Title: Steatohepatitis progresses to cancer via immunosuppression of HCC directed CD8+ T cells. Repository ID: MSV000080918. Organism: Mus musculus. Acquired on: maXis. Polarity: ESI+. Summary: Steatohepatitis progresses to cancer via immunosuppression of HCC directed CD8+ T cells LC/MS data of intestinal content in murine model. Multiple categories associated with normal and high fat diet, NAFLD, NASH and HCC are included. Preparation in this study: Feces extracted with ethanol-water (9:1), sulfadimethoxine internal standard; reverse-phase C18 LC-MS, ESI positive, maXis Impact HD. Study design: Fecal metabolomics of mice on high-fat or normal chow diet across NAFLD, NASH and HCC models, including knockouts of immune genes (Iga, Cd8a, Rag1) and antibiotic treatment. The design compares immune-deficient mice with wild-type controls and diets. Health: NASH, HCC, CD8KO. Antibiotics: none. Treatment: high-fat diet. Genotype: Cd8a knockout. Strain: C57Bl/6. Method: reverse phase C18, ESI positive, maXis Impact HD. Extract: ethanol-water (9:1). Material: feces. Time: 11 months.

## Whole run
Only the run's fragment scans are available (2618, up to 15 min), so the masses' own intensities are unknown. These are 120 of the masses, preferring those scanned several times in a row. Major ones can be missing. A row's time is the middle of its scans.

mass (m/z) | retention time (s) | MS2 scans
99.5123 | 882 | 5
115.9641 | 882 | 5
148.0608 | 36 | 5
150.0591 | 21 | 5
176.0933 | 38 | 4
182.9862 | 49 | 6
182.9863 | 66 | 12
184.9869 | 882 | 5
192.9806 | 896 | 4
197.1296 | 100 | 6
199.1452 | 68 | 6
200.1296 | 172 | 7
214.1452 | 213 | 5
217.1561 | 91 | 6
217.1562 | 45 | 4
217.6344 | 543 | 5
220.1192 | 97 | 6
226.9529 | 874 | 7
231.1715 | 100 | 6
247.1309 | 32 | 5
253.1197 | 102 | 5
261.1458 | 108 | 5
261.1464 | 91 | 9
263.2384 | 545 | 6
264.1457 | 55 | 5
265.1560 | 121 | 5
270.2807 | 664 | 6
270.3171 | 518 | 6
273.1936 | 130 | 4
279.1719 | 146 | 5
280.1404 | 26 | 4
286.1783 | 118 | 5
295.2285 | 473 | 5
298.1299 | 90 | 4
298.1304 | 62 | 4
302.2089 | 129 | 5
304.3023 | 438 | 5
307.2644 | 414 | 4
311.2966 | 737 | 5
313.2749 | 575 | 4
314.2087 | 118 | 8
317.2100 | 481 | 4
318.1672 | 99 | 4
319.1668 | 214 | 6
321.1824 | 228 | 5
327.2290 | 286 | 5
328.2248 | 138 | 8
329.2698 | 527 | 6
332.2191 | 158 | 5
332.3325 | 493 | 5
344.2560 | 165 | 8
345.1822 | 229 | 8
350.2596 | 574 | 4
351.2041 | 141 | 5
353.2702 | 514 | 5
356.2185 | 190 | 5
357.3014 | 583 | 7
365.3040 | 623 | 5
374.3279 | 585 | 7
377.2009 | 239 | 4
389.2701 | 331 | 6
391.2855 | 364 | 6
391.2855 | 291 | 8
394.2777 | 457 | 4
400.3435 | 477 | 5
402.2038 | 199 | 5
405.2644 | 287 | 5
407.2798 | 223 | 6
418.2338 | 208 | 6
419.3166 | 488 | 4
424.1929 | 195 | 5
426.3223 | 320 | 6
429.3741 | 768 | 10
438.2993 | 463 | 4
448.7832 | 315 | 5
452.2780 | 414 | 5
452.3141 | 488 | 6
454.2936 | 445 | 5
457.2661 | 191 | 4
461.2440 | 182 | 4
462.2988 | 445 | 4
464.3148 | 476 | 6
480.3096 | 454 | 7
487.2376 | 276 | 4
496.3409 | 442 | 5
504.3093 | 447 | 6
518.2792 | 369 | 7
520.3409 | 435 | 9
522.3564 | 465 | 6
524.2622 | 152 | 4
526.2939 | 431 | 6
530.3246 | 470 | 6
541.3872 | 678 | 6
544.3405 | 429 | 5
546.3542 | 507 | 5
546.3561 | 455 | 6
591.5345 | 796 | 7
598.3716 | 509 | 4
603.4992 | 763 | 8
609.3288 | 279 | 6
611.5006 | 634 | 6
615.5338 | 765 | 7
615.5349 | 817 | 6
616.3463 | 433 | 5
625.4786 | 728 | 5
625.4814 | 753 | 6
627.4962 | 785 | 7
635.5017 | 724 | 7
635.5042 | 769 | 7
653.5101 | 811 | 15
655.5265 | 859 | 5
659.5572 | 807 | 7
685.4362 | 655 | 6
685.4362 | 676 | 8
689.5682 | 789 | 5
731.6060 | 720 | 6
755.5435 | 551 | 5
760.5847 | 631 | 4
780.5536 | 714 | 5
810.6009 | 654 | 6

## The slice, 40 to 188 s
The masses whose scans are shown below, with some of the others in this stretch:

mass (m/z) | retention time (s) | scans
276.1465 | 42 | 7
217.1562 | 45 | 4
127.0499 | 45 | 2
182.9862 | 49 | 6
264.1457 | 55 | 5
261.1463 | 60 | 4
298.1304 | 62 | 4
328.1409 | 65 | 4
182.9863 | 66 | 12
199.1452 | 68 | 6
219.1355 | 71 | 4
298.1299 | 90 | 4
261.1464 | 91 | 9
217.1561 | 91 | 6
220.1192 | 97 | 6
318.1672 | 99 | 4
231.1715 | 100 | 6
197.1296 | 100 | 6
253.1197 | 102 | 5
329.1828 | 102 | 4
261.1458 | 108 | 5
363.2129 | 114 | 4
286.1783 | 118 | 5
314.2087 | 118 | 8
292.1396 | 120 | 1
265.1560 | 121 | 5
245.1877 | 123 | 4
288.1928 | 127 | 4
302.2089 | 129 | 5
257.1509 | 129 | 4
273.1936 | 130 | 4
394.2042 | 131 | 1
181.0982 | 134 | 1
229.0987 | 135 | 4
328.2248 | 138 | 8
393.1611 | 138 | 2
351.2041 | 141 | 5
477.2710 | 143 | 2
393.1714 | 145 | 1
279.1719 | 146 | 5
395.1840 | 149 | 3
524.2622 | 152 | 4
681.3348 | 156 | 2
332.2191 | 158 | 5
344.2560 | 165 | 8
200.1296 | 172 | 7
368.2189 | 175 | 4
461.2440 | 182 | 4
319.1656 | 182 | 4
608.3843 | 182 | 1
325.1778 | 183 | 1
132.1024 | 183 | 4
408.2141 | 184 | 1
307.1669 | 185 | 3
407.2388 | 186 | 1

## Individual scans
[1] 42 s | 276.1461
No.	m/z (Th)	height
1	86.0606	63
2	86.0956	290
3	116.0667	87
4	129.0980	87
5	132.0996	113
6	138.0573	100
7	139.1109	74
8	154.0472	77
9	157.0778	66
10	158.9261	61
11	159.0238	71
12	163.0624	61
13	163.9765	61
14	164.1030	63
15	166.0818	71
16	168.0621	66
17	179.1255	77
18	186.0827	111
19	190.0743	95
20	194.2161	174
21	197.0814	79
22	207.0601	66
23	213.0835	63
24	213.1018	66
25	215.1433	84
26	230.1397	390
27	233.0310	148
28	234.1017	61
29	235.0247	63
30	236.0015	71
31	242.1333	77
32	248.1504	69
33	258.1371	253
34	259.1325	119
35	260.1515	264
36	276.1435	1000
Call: Tentative composition C12H22NO6+. A better scan would help confirm this.

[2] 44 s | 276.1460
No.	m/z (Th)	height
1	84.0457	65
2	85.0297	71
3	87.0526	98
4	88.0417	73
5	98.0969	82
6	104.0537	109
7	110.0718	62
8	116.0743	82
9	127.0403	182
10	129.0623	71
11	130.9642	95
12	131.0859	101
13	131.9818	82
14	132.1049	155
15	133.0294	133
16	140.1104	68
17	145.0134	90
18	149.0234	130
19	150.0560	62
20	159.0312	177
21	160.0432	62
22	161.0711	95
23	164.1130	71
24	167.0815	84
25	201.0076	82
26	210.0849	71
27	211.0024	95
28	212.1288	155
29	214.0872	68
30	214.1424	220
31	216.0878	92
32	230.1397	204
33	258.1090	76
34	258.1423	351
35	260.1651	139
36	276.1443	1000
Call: Tentative composition C12H22NO6+. A better scan would help confirm this.

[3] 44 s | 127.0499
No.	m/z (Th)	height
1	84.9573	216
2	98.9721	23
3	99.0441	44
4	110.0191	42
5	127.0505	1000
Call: Composition C5H7N2O2+; not identified further. A better scan would help confirm this.

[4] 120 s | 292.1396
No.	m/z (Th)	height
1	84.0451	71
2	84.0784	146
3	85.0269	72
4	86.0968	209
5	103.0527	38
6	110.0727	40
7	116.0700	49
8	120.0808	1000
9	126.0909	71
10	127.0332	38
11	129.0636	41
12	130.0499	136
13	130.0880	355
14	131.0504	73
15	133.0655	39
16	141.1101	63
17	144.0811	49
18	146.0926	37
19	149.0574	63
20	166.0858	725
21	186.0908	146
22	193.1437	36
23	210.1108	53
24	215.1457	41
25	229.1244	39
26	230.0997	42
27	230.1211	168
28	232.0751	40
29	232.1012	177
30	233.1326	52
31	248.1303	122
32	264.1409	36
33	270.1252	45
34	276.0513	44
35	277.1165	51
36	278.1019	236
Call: Neutral losses: C6H10O5 to 130.0880. Tentative formulas, best first: C12H22NO7+ 0.54. Under C12H22NO7+: peaks explained: 166.0858 C9H12NO2+, 144.0811 C10H10N+, 131.0504 C9H7O+, 130.0880 C6H12NO2+, 130.0499 C5H8NO3+, 126.0909 C7H12NO+, 120.0808 C8H10N+, 116.0700 C5H10NO2+, 86.0968 C5H12N+, 84.0451 C4H6NO+.

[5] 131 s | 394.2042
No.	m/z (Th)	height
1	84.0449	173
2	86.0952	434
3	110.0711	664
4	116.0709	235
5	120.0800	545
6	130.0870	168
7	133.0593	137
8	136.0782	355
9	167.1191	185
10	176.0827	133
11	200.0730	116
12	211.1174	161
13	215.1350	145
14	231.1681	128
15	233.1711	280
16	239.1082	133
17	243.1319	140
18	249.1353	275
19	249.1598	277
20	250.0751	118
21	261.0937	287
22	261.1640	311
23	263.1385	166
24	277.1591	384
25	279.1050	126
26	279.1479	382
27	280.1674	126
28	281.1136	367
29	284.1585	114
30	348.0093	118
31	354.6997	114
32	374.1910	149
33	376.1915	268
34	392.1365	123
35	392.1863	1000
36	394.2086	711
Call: By mass alone: 116.0709 C5H10NO2+, 84.0449 C4H6NO+. Often a marker: 84.0449 (glutamate or glutamine fragment); isomers are possible.

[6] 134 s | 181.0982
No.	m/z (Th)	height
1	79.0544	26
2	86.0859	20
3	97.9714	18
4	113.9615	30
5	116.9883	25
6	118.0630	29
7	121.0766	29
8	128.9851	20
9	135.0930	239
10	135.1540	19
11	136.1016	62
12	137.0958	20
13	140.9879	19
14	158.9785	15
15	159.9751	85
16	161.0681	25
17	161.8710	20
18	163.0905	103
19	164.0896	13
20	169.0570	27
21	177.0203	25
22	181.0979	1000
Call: Tentative composition C9H13N2O2+.

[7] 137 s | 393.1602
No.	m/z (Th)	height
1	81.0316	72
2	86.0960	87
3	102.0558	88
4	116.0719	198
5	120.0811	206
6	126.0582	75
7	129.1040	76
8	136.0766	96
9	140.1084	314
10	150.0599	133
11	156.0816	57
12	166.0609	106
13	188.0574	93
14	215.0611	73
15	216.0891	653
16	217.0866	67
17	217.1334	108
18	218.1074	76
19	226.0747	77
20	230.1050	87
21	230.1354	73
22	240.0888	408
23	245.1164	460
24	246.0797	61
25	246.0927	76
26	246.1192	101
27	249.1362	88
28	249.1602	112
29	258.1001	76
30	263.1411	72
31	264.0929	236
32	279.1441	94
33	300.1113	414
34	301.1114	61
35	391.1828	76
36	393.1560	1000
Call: By mass alone: 156.0816 C11H10N+, 140.1084 C8H14NO+, 129.1040 C6H13N2O+, 120.0811 C8H10N+, 116.0719 C5H10NO2+, 102.0558 C4H8NO2+, 86.0960 C5H12N+. Often a marker: 120.0811 (phenylalanine immonium); isomers are possible. Tentative formulas, best first: C18H25N4O4S+ 0.15.

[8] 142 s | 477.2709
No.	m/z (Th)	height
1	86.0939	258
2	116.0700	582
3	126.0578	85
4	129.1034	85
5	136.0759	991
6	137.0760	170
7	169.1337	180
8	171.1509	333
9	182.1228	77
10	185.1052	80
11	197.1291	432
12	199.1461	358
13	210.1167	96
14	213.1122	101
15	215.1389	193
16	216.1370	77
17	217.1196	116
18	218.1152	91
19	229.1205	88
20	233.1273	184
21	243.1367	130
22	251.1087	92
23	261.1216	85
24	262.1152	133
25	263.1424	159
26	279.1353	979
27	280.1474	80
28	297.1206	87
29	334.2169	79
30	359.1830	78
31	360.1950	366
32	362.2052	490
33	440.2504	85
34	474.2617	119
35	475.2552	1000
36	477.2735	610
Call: C24H37N4O6+; most likely C24H36N4O6 as [M+H]+. No structure assigned. (p = 0.97).
Assigned peaks:
- 129.1034: C6H13N2O+
- 136.0759: C8H10NO+
- 169.1337: C9H17N2O+
- 171.1509: C9H19N2O+
- 197.1291: C10H17N2O2+
- 199.1461: C10H19N2O2+
- 213.1122: C11H17O4+
- 215.1389: C10H19N2O3+
- 217.1196: C9H17N2O4+
- 218.1152: C8H16N3O4+
- 229.1205: C10H17N2O4+
- 243.1367: C11H19N2O4+
- 251.1087: C17H15O2+
- 279.1353: C14H19N2O4+
- 297.1206: C12H17N4O5+
- 334.2169: C23H28NO+
- 360.1950: C19H26N3O4+
- 477.2735: precursor

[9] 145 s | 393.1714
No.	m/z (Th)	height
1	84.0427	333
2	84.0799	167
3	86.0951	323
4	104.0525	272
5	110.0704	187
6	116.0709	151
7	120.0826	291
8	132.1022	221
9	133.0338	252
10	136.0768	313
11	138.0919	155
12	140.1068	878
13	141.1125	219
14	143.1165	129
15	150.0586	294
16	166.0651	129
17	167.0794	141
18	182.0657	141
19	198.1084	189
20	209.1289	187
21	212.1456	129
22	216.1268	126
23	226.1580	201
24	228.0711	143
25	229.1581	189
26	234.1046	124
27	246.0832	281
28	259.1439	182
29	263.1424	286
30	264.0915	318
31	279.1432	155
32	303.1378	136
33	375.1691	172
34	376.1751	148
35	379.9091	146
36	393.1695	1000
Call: By mass alone: 116.0709 C5H10NO2+, 84.0799 C5H10N+. Often a marker: 84.0799 (lysine or pipecolate immonium); isomers are possible.

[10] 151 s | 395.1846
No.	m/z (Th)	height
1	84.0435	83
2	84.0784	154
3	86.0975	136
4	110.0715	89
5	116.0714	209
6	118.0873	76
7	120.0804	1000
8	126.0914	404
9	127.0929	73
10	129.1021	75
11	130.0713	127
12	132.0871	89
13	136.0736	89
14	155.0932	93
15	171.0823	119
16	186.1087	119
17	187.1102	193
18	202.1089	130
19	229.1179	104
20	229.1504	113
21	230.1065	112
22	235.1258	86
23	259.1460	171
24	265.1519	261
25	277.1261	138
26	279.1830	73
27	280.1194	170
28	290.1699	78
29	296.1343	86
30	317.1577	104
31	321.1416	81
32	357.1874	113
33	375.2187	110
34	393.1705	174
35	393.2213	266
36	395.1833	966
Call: By mass alone: 118.0873 C5H12NO2+, 116.0714 C5H10NO2+, 86.0975 C5H12N+.

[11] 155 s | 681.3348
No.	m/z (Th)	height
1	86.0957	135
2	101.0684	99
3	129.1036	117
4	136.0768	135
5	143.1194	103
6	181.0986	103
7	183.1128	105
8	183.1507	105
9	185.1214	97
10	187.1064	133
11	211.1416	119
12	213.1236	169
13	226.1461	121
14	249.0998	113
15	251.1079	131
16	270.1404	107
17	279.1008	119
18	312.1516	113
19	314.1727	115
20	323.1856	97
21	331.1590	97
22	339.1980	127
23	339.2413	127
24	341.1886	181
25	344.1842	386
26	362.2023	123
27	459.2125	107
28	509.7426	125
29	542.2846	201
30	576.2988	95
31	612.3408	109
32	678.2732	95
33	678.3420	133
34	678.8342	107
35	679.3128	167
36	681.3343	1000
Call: By mass alone: 143.1194 C7H15N2O+, 129.1036 C6H13N2O+, 86.0957 C5H12N+. Often a marker: 86.0957 (leucine or isoleucine immonium); isomers are possible.

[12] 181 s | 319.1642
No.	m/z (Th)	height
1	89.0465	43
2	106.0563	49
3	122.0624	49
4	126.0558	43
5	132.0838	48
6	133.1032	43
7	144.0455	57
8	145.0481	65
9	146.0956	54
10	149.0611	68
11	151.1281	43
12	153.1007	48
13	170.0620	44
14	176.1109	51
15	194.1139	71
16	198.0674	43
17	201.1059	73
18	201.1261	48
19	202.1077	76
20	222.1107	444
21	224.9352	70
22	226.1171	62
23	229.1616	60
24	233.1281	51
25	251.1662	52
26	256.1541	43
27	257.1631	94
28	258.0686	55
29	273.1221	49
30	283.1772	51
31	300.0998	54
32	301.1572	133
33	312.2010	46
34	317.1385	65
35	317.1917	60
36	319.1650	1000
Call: Tentative composition C17H23N2O4+. A better scan would help confirm this.

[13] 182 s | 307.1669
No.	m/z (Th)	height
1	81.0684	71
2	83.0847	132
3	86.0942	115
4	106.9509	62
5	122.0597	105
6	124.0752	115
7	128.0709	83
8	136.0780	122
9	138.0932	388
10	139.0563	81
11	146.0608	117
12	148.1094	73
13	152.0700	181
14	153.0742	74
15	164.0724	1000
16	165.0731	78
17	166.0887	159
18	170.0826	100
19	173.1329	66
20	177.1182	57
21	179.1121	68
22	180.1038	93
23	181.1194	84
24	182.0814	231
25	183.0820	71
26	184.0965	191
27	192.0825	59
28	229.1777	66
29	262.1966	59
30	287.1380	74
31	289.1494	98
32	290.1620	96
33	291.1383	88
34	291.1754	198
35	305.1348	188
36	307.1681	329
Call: C16H23N2O4+; most likely C16H22N2O4 as [M+H]+. No structure assigned. A better scan would help confirm this. (p = 0.72).
Assigned peaks:
- 83.0847: C6H11+
- 122.0597: C7H8NO+
- 124.0752: C7H10NO+
- 128.0709: C6H10NO2+
- 138.0932: C8H12NO+
- 146.0608: C9H8NO+
- 152.0700: C8H10NO2+
- 164.0724: C9H10NO2+
- 170.0826: C8H12NO3+
- 173.1329: C13H17+
- 180.1038: C10H14NO2+
- 181.1194: C6H17N2O4+
- 182.0814: C9H12NO3+
- 184.0965: C9H14NO3+
- 192.0825: C14H10N+
- 307.1681: precursor

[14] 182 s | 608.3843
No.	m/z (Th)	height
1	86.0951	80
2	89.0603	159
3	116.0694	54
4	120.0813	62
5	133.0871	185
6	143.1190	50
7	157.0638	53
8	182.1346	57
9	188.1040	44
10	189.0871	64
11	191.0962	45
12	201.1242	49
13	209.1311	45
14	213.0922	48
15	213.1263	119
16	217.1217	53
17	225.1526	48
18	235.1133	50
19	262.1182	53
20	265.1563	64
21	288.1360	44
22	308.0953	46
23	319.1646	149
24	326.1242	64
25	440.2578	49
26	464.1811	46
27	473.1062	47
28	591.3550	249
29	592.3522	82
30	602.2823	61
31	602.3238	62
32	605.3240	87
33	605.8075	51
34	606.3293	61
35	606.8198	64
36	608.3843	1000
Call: Tentative composition C26H58NO14+. A better scan would help confirm this.

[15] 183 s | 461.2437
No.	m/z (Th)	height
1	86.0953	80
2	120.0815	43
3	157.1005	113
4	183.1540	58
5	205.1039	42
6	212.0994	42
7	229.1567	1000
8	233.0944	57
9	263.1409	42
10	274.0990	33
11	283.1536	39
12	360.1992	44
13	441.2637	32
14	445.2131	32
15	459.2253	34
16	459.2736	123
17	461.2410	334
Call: C20H37N4O6S+; most likely C20H36N4O6S as [M+H]+. No structure assigned. (p = 0.92). Likely class: Carboxylic acids and derivatives. A better scan would help confirm this.
Assigned peaks:
- 120.0815: C8H10N+
- 157.1005: C12H13+
- 205.1039: C13H17S+
- 229.1567: C11H21N2O3+
- 263.1409: C14H19N2O3+
- 461.2410: precursor
Ranked candidates for C20H36N4O6S [M+H]+:
- 0.11 CCC(C)C(NC(=O)C1CCCN1C(=O)C(CCSC)NC(=O)C(N)C(C)O)C(=O)O (in silico)
- 0.05 CSCCC(NC(=O)C(N)C(C)O)C(=O)N1CCCC1C(=O)NC(CC(C)C)C(=O)O (in silico)
- 0.84 something else

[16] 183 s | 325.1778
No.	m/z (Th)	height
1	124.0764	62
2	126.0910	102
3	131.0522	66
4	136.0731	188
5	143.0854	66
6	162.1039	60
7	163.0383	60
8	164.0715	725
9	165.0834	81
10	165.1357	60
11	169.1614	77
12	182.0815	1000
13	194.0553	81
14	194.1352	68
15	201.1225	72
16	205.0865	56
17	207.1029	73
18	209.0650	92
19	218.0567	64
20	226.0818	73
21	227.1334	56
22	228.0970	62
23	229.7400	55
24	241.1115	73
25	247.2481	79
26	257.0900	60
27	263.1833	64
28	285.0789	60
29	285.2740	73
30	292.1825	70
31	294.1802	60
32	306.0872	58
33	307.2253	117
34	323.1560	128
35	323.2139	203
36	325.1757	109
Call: Tentative composition C16H25N2O5+. Another ion of the same compound would help confirm this. (p = 0.77).
Assigned peaks:
- 124.0764: C7H10NO+
- 126.0910: C7H12NO+
- 143.0854: C11H11+
- 163.0383: C9H7O3+
- 164.0715: C9H10NO2+
- 182.0815: C9H12NO3+
- 201.1225: C9H17N2O3+
- 205.0865: C12H13O3+
- 207.1029: C12H15O3+
- 325.1757: precursor

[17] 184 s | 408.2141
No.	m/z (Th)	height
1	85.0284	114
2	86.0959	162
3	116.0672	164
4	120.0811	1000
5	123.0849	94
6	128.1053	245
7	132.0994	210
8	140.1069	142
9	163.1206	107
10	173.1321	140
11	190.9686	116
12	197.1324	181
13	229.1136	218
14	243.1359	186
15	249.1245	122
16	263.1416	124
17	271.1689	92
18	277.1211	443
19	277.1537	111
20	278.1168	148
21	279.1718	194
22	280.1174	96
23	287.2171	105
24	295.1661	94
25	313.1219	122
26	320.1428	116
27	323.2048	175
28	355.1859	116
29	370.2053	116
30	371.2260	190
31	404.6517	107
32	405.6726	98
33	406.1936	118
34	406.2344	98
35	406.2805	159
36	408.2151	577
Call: C20H30N3O6+; most likely C20H29N3O6 as [M+H]+. No structure assigned. A better scan would help confirm this. (p = 0.75).
Assigned peaks:
- 85.0284: C4H5O2+
- 86.0959: C5H12N+
- 120.0811: C8H10N+
- 140.1069: C8H14NO+
- 173.1321: C13H17+
- 197.1324: C15H17+
- 243.1359: C11H19N2O4+
- 249.1245: C13H17N2O3+
- 263.1416: C14H19N2O3+
- 279.1718: C15H23N2O3+
- 280.1174: C14H18NO5+
- 295.1661: C15H23N2O4+
- 313.1219: C17H17N2O4+
- 320.1428: C19H18N3O2+
- 355.1859: C17H27N2O6+
- 408.2151: precursor
Ranked candidates for C20H29N3O6 [M+H]+:
- 0.16 Glu-Ile-Phe, CCC(C)C(NC(=O)C(N)CCC(=O)O)C(=O)NC(Cc1ccccc1)C(=O)O
- 0.05 Glu-Leu-Phe, CC(C)CC(NC(=O)C(N)CCC(=O)O)C(=O)NC(Cc1ccccc1)C(=O)O
- 0.79 something else

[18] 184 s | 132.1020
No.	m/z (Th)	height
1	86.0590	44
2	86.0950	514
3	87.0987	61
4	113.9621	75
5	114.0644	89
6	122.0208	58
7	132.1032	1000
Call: Composition C6H14NO2+; not identified further. A better scan would help confirm this.

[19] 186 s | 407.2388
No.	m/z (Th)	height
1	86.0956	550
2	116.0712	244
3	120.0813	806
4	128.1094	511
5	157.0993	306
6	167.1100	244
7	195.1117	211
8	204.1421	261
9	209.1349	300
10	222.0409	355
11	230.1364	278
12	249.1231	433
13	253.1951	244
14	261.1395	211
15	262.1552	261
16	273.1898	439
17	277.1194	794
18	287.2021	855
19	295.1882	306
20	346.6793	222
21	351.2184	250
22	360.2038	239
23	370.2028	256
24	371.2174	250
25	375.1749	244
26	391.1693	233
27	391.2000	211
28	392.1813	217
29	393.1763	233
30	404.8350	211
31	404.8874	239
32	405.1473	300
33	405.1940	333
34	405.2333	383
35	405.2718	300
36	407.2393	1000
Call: Neutral losses: 2 H2O to 371.2174. By mass alone: 120.0813 C8H10N+, 116.0712 C5H10NO2+, 86.0956 C5H12N+. Often a marker: 120.0813 (phenylalanine immonium), 86.0956 (leucine or isoleucine immonium); isomers are possible.

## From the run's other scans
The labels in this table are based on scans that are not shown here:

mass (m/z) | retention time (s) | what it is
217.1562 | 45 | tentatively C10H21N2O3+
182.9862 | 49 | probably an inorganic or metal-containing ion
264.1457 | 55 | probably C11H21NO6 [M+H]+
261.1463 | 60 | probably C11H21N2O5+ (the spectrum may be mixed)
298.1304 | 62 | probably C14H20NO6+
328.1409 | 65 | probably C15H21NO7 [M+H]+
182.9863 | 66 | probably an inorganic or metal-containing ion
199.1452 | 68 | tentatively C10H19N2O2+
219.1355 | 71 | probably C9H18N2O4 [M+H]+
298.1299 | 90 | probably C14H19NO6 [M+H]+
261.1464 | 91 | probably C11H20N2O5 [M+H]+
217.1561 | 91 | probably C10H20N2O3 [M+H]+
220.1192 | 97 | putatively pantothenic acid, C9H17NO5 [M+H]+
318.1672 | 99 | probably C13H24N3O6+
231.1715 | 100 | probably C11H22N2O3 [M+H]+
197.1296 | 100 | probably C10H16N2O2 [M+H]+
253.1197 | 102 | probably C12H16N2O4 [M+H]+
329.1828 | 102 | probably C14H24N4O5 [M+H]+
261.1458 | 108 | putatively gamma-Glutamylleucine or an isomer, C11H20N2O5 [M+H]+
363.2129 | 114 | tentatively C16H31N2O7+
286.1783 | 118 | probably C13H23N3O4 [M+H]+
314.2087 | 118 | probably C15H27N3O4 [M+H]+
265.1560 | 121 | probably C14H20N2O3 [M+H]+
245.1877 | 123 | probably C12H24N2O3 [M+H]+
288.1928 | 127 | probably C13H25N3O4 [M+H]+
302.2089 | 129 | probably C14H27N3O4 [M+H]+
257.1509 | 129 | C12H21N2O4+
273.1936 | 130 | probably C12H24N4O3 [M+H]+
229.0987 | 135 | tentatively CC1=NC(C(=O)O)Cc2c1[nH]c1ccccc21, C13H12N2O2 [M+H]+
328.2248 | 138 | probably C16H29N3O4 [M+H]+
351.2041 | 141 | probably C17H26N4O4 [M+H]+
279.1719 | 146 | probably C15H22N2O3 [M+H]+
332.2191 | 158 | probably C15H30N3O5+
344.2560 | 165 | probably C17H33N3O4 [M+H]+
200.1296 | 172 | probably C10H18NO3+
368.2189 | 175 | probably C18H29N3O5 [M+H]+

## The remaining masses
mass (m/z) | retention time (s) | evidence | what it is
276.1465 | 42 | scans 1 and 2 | tentatively C12H22NO6+
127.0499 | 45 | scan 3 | probably C5H7N2O2+
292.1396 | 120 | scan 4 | unknown
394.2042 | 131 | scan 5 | unknown
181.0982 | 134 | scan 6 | tentatively C9H13N2O2+
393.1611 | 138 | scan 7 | unknown
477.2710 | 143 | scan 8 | probably C24H36N4O6 [M+H]+
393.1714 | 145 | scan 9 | unknown
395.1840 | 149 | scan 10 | unknown
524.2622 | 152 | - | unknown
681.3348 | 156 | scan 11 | unknown
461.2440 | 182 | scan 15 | probably C20H36N4O6S [M+H]+
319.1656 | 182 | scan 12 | tentatively C17H23N2O4+
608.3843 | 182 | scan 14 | tentatively C26H58NO14+
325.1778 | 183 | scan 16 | tentatively C16H25N2O5+
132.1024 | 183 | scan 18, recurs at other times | probably C6H14NO2+ (perhaps background, or a peak's tail)
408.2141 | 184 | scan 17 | probably C20H29N3O6 [M+H]+
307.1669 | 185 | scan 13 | probably C16H22N2O4 [M+H]+
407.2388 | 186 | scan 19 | unknown